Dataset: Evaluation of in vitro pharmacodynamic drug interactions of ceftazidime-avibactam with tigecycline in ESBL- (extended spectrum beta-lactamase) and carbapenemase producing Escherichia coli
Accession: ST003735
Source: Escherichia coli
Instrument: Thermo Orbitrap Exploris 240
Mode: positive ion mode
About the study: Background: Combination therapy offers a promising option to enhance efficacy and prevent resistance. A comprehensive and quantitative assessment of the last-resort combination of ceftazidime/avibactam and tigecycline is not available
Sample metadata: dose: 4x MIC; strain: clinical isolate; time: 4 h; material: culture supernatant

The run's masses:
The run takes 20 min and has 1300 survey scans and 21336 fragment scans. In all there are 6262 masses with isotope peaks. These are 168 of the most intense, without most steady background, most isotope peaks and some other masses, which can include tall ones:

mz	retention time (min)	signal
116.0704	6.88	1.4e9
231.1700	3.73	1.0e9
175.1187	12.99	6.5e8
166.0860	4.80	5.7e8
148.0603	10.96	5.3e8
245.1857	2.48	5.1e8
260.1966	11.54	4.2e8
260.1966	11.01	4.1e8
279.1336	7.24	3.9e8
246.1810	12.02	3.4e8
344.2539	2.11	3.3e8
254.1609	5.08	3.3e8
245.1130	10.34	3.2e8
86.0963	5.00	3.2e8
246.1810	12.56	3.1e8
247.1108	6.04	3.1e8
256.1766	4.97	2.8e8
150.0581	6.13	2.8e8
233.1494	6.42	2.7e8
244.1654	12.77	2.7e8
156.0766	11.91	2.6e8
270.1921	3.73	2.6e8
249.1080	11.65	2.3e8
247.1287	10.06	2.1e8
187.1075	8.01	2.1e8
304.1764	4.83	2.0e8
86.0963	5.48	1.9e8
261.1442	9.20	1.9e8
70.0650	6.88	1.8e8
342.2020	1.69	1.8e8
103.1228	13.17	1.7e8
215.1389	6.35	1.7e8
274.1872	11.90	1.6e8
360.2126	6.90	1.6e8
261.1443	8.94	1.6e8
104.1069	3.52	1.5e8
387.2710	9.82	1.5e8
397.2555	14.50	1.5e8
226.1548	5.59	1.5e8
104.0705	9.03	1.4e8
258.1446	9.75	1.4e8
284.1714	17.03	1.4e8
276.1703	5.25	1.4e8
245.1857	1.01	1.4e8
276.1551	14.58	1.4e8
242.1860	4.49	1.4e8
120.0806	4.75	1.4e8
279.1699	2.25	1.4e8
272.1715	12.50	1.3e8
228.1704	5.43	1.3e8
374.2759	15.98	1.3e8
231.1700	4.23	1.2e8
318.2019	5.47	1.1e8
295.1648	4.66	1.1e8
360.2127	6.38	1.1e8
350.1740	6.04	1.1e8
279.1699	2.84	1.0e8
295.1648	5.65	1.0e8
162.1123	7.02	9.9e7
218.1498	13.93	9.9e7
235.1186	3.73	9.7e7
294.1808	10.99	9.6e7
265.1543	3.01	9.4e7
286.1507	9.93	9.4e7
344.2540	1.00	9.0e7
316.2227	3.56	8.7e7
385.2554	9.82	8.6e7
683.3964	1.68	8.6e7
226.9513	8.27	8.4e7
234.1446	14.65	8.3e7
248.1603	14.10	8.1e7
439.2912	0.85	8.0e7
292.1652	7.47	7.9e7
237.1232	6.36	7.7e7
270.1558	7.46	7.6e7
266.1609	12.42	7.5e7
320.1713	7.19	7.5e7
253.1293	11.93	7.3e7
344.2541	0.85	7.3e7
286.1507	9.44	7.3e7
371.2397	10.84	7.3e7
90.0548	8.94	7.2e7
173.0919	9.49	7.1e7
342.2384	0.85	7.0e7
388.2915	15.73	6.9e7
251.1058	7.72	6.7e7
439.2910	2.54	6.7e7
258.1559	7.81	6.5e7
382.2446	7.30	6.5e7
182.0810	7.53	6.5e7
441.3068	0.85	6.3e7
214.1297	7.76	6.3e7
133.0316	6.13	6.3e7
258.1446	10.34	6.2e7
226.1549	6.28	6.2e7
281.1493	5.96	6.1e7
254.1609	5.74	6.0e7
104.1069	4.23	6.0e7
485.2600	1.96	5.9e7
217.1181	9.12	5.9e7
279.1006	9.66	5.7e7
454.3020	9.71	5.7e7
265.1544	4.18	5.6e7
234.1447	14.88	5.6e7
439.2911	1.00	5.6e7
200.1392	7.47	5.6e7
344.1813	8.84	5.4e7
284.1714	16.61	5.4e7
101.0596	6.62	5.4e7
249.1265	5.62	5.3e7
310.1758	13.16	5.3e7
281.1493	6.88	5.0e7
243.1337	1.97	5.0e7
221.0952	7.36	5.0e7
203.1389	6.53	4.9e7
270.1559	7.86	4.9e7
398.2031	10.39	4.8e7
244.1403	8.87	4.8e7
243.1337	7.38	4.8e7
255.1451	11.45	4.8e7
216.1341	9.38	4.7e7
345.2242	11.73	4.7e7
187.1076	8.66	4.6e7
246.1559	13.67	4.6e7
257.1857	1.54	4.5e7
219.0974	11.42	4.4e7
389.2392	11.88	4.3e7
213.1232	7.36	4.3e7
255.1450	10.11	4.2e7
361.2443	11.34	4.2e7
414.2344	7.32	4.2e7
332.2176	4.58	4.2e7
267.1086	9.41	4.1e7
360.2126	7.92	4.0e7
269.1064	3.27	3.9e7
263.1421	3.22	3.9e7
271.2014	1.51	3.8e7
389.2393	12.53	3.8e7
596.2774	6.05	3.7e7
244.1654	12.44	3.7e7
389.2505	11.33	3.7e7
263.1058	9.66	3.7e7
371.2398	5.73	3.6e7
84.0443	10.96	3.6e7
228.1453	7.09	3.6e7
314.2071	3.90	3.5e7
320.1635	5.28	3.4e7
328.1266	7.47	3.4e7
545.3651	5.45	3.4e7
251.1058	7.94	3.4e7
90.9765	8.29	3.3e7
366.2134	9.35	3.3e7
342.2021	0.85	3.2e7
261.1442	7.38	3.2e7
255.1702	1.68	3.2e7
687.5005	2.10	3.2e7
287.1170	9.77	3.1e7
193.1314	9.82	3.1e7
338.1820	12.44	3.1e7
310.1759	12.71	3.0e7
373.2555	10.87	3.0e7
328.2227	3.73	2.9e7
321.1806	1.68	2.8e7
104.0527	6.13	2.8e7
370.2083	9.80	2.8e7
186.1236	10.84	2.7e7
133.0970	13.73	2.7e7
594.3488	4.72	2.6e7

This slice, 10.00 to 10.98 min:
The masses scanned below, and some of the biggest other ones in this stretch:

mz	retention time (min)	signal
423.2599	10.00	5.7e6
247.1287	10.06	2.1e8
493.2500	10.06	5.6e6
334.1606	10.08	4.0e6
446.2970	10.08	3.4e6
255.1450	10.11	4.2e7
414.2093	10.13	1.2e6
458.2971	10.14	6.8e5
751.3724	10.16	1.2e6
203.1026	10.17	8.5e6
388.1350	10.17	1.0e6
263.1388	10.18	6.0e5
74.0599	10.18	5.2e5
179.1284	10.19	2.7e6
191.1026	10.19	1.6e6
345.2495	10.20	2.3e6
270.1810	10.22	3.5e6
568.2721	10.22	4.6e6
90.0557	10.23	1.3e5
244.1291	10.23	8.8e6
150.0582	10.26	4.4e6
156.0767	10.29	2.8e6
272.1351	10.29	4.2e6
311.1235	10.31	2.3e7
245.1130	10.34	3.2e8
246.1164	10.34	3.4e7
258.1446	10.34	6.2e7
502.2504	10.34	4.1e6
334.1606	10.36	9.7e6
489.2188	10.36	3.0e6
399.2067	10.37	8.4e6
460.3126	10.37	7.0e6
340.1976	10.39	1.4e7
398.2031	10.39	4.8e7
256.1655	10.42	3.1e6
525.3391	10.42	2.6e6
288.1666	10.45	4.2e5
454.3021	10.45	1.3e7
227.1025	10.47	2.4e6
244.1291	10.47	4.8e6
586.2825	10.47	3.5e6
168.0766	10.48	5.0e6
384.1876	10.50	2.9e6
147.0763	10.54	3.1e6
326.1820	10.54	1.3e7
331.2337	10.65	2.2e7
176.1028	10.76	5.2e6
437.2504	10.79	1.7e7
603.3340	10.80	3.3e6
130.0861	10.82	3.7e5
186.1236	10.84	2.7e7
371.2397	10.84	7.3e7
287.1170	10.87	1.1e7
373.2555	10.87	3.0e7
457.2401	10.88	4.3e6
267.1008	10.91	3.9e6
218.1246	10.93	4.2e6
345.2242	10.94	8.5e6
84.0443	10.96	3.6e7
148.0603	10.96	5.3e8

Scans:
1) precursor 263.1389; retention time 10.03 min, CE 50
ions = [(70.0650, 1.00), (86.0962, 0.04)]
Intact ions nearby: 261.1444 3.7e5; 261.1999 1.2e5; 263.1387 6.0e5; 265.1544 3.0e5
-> Ion formula probably C14H19N2O3+. May be an in-source fragment.

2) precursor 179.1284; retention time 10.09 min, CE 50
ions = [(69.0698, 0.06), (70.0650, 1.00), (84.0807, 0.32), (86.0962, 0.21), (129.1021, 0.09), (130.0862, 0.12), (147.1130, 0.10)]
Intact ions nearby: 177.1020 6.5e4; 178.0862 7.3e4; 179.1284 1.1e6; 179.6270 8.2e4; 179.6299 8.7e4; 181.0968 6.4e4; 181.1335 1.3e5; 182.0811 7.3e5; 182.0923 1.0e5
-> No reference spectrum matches. Candidate ion formulas, none certain: C9H15N4+, score 0.38. Low-mass fragments fit 147.1130 C6H15N2O2+, 86.0962 C5H12N+, 84.0807 C5H10N+, 70.0650 C4H8N+. Possible markers: 86.0962 (leucine or isoleucine immonium), 84.0807 (lysine or pipecolate immonium), 70.0650 (proline immonium).

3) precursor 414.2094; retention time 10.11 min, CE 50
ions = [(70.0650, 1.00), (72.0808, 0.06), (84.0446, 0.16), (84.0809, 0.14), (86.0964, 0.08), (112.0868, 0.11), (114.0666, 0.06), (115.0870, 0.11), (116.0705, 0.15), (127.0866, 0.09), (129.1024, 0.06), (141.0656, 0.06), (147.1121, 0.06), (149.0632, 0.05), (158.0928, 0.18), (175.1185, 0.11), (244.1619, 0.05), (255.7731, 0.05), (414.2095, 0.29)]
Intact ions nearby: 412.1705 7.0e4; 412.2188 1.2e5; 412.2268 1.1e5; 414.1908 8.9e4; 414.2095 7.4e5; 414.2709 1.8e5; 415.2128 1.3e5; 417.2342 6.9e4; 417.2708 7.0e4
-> Ion formula probably C16H28N7O6+.
Structure candidates for C16H27N7O6 [M+H]+, most likely first:
  NC(=O)CCC(NC(=O)C1CCC(=O)N1)C(=O)NC(CCCN=C(N)N)C(=O)O 41%
  none of these 59%

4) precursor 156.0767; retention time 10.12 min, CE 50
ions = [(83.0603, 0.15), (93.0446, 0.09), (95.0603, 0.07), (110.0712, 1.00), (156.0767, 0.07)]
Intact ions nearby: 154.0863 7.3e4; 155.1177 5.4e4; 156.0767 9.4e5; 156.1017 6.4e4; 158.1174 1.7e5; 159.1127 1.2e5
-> histidine, C6H9N3O2, [M+H]+, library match (level 2). SMILES NC(Cc1cnc[nH]1)C(=O)O

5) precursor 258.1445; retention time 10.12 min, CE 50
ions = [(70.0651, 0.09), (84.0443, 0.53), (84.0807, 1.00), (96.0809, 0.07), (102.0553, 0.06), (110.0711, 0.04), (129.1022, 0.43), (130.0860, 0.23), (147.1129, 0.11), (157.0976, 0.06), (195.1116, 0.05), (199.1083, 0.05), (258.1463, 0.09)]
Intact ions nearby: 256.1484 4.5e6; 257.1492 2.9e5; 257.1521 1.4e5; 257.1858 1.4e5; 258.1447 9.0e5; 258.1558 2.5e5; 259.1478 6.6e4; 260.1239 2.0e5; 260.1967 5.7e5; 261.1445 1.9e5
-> Ion formula C11H20N3O4+; adduct and structure open. Class: Carboxylic acids and derivatives.

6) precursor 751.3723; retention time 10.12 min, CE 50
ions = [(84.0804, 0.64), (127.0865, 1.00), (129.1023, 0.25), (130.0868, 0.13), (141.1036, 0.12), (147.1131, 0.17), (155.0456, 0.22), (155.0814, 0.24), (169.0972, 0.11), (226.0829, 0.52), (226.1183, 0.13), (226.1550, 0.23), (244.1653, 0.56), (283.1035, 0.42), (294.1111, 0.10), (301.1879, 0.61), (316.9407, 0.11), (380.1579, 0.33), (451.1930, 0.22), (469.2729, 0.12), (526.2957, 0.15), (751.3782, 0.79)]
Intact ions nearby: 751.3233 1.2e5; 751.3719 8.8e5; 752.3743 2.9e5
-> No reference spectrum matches. No formula scored well. Low-mass fragments fit 155.0814 C7H11N2O2+, 147.1131 C6H15N2O2+, 129.1023 C6H13N2O+, 127.0865 C6H11N2O+, 84.0804 C5H10N+. Possible markers: 84.0804 (lysine or pipecolate immonium).

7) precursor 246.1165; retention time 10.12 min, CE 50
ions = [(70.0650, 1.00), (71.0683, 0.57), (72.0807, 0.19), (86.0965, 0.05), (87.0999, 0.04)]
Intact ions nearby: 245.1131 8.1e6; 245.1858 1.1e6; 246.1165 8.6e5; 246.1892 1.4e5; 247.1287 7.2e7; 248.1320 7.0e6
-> C10H17N2O5+; most likely C10H16N2O5 as [M+H]+. No structure assigned. The selected precursor is its M+1 isotope peak.

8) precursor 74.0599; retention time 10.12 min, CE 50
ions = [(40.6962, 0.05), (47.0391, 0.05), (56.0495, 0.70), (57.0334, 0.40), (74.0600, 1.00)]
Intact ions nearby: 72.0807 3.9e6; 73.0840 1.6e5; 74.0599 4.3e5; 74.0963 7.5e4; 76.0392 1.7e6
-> Ion formula C3H8NO+; adduct and structure open. May be an in-source fragment.

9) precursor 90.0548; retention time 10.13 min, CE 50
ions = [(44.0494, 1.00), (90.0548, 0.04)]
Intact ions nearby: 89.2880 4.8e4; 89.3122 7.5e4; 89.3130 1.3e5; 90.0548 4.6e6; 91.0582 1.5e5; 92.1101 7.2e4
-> C3H8NO2+; most likely C3H7NO2 as [M+H]+. No structure assigned. A better scan would help confirm this.
Structure candidates for C3H7NO2 [M+H]+, most likely first:
  Alanine, CC(N)C(=O)O 31%
  none of these 69%

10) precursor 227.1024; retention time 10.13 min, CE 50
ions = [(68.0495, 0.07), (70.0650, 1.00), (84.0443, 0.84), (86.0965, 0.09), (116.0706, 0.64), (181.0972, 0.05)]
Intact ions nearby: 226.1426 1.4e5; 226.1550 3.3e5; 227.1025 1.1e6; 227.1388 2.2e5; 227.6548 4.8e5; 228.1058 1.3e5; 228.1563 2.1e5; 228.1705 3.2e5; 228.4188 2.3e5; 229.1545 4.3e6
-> PyroGlu-Pro, C10H14N2O4, [M+H]+, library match (level 2). SMILES N1(C(=O)C2CCC(=O)N2)CCCC1C(=O)O

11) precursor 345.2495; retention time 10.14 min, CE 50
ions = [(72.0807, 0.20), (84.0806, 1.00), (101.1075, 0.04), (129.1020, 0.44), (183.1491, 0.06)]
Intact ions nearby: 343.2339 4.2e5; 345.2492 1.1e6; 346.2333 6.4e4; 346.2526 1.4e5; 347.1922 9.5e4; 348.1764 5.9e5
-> C16H33N4O4+; most likely C16H32N4O4 as [M+H]+. No structure assigned. Class: Polypeptides.

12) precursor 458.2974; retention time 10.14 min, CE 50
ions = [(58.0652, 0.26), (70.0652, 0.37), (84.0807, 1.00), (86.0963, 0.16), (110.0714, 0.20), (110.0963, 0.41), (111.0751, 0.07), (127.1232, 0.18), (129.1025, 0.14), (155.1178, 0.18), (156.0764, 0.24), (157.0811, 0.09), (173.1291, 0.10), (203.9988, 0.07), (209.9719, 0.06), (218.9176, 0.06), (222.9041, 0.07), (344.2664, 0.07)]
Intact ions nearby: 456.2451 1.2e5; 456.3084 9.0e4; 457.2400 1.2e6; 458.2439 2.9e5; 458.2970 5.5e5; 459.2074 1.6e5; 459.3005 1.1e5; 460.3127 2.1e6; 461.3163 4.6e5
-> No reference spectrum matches. Candidate ion formulas, none certain: C21H40N5O6+, score 0.28. Low-mass fragments fit 156.0764 C6H10N3O2+, 110.0963 C7H12N+, 84.0807 C5H10N+, 70.0652 C4H8N+, 58.0652 C3H8N+. Possible markers: 84.0807 (lysine or pipecolate immonium), 70.0652 (proline immonium).

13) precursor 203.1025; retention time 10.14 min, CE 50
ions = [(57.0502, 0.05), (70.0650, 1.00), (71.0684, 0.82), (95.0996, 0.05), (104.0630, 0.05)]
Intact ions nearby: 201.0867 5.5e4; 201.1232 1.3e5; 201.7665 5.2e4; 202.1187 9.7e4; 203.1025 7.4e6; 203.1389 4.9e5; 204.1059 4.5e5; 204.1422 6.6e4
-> Ion formula C8H15N2O4+; adduct and structure open. Class: Carboxylic acids and derivatives. May be an in-source fragment.

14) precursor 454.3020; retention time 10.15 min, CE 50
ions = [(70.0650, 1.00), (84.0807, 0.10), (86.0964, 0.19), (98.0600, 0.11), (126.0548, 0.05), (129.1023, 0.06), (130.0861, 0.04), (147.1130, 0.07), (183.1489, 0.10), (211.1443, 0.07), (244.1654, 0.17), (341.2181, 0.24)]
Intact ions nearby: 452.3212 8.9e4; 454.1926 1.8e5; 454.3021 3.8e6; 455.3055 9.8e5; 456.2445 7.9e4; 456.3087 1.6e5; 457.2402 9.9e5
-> C22H40N5O5+; most likely C22H39N5O5 as [M+H]+. No structure assigned. Class: Polypeptides.
Structure candidates for C22H39N5O5 [M+H]+, most likely first:
  CCC(C)C(N)C(=O)N1CCCC1C(=O)N1CCCC1C(=O)NC(CCCCN)C(=O)O (in silico) 20%
  none of these 80%

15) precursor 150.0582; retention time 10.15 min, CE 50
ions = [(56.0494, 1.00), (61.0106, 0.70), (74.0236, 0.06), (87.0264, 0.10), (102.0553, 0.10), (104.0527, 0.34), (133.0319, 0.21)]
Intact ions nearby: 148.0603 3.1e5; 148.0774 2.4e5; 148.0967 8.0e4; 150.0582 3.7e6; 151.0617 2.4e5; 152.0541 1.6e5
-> Putatively Methionine (C5H11NO2S, [M+H]+): NC(CCSC)C(=O)O Isomers are not excluded. Belongs to Organic acids and derivatives > Carboxylic acids and derivatives.

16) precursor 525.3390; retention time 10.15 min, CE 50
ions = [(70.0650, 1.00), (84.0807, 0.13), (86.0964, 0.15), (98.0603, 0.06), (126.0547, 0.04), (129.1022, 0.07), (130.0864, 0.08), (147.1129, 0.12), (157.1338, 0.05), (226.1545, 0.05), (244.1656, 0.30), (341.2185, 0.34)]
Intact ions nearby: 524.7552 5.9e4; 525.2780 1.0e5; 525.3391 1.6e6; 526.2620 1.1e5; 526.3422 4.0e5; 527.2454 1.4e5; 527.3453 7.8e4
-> C25H45N6O6+; most likely C25H44N6O6 as [M+H]+. No structure assigned.
Structure candidates for C25H44N6O6 [M+H]+, most likely first:
  CCC(C)C(NC(=O)C(C)N)C(=O)N1CCCC1C(=O)N1CCCC1C(=O)NC(CCCCN)C(=O)O (in silico) 15%
  CC(C)CC(NC(=O)C(C)N)C(=O)N1CCCC1C(=O)N1CCCC1C(=O)NC(CCCCN)C(=O)O (in silico) 9%
  none of these 76%

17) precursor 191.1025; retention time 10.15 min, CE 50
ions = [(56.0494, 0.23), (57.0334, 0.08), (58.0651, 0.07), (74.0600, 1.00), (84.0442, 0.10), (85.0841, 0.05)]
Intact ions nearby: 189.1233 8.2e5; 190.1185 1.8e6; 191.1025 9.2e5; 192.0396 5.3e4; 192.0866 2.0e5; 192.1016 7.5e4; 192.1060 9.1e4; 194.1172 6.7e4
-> Tentatively H-thr-ala-oh, CC(NC(=O)C(N)C(C)O)C(=O)O or a related isomer (C7H14N2O4, [M+H]+). Class: Carboxylic acids and derivatives.

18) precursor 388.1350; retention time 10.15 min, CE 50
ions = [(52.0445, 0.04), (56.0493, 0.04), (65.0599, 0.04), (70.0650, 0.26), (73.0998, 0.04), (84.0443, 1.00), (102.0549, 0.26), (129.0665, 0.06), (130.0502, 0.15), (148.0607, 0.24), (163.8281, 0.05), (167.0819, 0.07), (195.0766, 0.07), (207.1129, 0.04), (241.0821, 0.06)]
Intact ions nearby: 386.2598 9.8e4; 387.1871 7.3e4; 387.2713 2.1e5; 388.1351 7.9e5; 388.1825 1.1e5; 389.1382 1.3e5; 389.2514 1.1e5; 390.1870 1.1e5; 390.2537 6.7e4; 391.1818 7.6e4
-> Ion formula probably C15H22N3O9+.

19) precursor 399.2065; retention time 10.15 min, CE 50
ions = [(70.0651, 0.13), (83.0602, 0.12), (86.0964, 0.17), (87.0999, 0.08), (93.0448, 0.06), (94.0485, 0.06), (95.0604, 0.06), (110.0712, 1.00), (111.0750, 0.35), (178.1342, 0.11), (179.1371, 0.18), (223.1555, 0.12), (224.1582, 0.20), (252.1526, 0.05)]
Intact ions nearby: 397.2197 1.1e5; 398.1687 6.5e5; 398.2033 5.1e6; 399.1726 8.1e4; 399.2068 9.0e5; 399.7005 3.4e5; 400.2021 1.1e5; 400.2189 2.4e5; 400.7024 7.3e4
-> C17H28N5O6+; most likely C17H27N5O6 as [M+H]+. No structure assigned. Class: Polypeptides. The selected precursor is its M+1 isotope peak.

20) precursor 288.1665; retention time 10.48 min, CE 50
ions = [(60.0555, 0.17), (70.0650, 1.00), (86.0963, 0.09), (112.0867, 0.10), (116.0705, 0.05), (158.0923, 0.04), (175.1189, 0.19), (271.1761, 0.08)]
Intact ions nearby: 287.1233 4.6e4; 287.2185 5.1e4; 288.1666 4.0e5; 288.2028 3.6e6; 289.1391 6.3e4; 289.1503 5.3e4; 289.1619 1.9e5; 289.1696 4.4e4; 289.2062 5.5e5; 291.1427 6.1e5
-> Ion formula probably C11H22N5O4+. Class: Carboxylic acids and derivatives. The spectrum may be mixed.
Structure candidates for C11H21N5O4 [M+H]+, most likely first:
  Arginylhydroxyproline, N=C(N)NCCCC(N)C(=O)N1CC(O)CC1C(=O)O 13%
  none of these 87%

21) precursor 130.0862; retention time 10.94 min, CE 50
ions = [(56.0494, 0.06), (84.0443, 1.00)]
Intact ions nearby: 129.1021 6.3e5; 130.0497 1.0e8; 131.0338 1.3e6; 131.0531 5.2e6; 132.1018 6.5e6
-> C6H12NO2+; most likely C6H11NO2 as [M+H]+. No structure assigned.

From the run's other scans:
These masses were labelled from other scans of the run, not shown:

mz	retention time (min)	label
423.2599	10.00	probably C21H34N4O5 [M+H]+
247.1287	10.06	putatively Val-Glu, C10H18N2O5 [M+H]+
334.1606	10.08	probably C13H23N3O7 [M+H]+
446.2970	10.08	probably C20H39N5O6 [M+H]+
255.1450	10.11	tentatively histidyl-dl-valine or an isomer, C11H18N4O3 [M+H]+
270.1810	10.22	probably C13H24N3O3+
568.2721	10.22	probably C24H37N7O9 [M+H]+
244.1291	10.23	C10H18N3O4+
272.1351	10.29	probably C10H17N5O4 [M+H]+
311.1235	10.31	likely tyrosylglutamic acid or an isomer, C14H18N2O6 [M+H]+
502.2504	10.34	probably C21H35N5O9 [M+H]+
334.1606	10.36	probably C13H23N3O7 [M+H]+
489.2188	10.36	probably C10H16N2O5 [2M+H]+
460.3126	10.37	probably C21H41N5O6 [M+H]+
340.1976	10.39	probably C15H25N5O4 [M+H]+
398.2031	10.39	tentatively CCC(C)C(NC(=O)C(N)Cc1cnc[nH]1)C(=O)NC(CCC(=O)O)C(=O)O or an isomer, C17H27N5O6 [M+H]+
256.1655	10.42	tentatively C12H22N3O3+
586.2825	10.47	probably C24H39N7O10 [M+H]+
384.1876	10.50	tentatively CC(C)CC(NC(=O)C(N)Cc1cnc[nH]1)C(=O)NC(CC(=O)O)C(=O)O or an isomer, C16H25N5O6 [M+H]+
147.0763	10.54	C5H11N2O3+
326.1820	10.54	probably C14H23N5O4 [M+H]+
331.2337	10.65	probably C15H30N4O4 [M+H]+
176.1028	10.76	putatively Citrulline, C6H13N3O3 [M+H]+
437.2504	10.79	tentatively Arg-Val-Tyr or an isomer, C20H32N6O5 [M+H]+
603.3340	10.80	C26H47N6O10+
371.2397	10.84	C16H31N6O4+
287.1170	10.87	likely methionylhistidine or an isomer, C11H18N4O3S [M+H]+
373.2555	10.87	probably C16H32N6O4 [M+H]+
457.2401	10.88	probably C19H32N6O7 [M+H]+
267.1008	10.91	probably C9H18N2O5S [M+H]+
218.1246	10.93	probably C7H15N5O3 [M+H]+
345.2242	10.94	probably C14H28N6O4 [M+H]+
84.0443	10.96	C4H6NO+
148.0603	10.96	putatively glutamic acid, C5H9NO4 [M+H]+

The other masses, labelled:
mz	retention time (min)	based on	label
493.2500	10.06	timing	probably [2M+H]+ of the molecule that gives 247.1287 (putatively Val-Glu)
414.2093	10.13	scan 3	tentatively C16H28N7O6+
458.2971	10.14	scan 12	unknown
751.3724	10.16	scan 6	unknown
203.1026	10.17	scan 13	C8H15N2O4+
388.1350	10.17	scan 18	tentatively C15H22N3O9+
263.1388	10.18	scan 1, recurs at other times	tentatively C14H19N2O3+ (perhaps background, or a peak's tail)
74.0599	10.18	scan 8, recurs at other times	C3H8NO+ (perhaps background, or a peak's tail)
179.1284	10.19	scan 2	unknown
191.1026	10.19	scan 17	tentatively H-thr-ala-oh or an isomer, C7H14N2O4 [M+H]+
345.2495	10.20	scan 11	probably C16H32N4O4 [M+H]+
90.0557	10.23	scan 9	probably C3H7NO2 [M+H]+
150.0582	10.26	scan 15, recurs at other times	putatively Methionine, C5H11NO2S [M+H]+ (perhaps background, or a peak's tail)
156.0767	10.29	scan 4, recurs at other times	putatively histidine, C6H9N3O2 [M+H]+ (perhaps background, or a peak's tail)
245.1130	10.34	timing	probably [M+H]+ of the molecule that gives 489.2188 (C10H16N2O5)
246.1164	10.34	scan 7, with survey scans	probably an isotope peak of 245.1130
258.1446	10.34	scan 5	C11H20N3O4+
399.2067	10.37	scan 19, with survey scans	probably an isotope peak of 398.2031
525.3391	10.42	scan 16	probably C25H44N6O6 [M+H]+
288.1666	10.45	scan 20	tentatively C11H22N5O4+ (the spectrum may be mixed)
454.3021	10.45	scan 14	probably C22H39N5O5 [M+H]+
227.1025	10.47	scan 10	putatively PyroGlu-Pro, C10H14N2O4 [M+H]+
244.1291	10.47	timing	probably [M+NH4]+ of the molecule that gives 227.1025 (putatively PyroGlu-Pro)
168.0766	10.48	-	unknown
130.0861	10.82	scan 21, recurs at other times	probably C6H11NO2 [M+H]+ (perhaps background, or a peak's tail)
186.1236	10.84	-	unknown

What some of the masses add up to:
- At 10.06 min, 2 masses probably come from one molecule, putatively Val-Glu (C10H18N2O5): 247.1287 [M+H]+ and 493.2500 [2M+H]+.
- At 10.36 min, 2 masses probably come from one molecule, C10H16N2O5: 489.2188 [2M+H]+ and 245.1130 [M+H]+.
- At 10.47 min, 2 masses probably come from one molecule, putatively PyroGlu-Pro (C10H14N2O4): 227.1025 [M+H]+ and 244.1291 [M+NH4]+.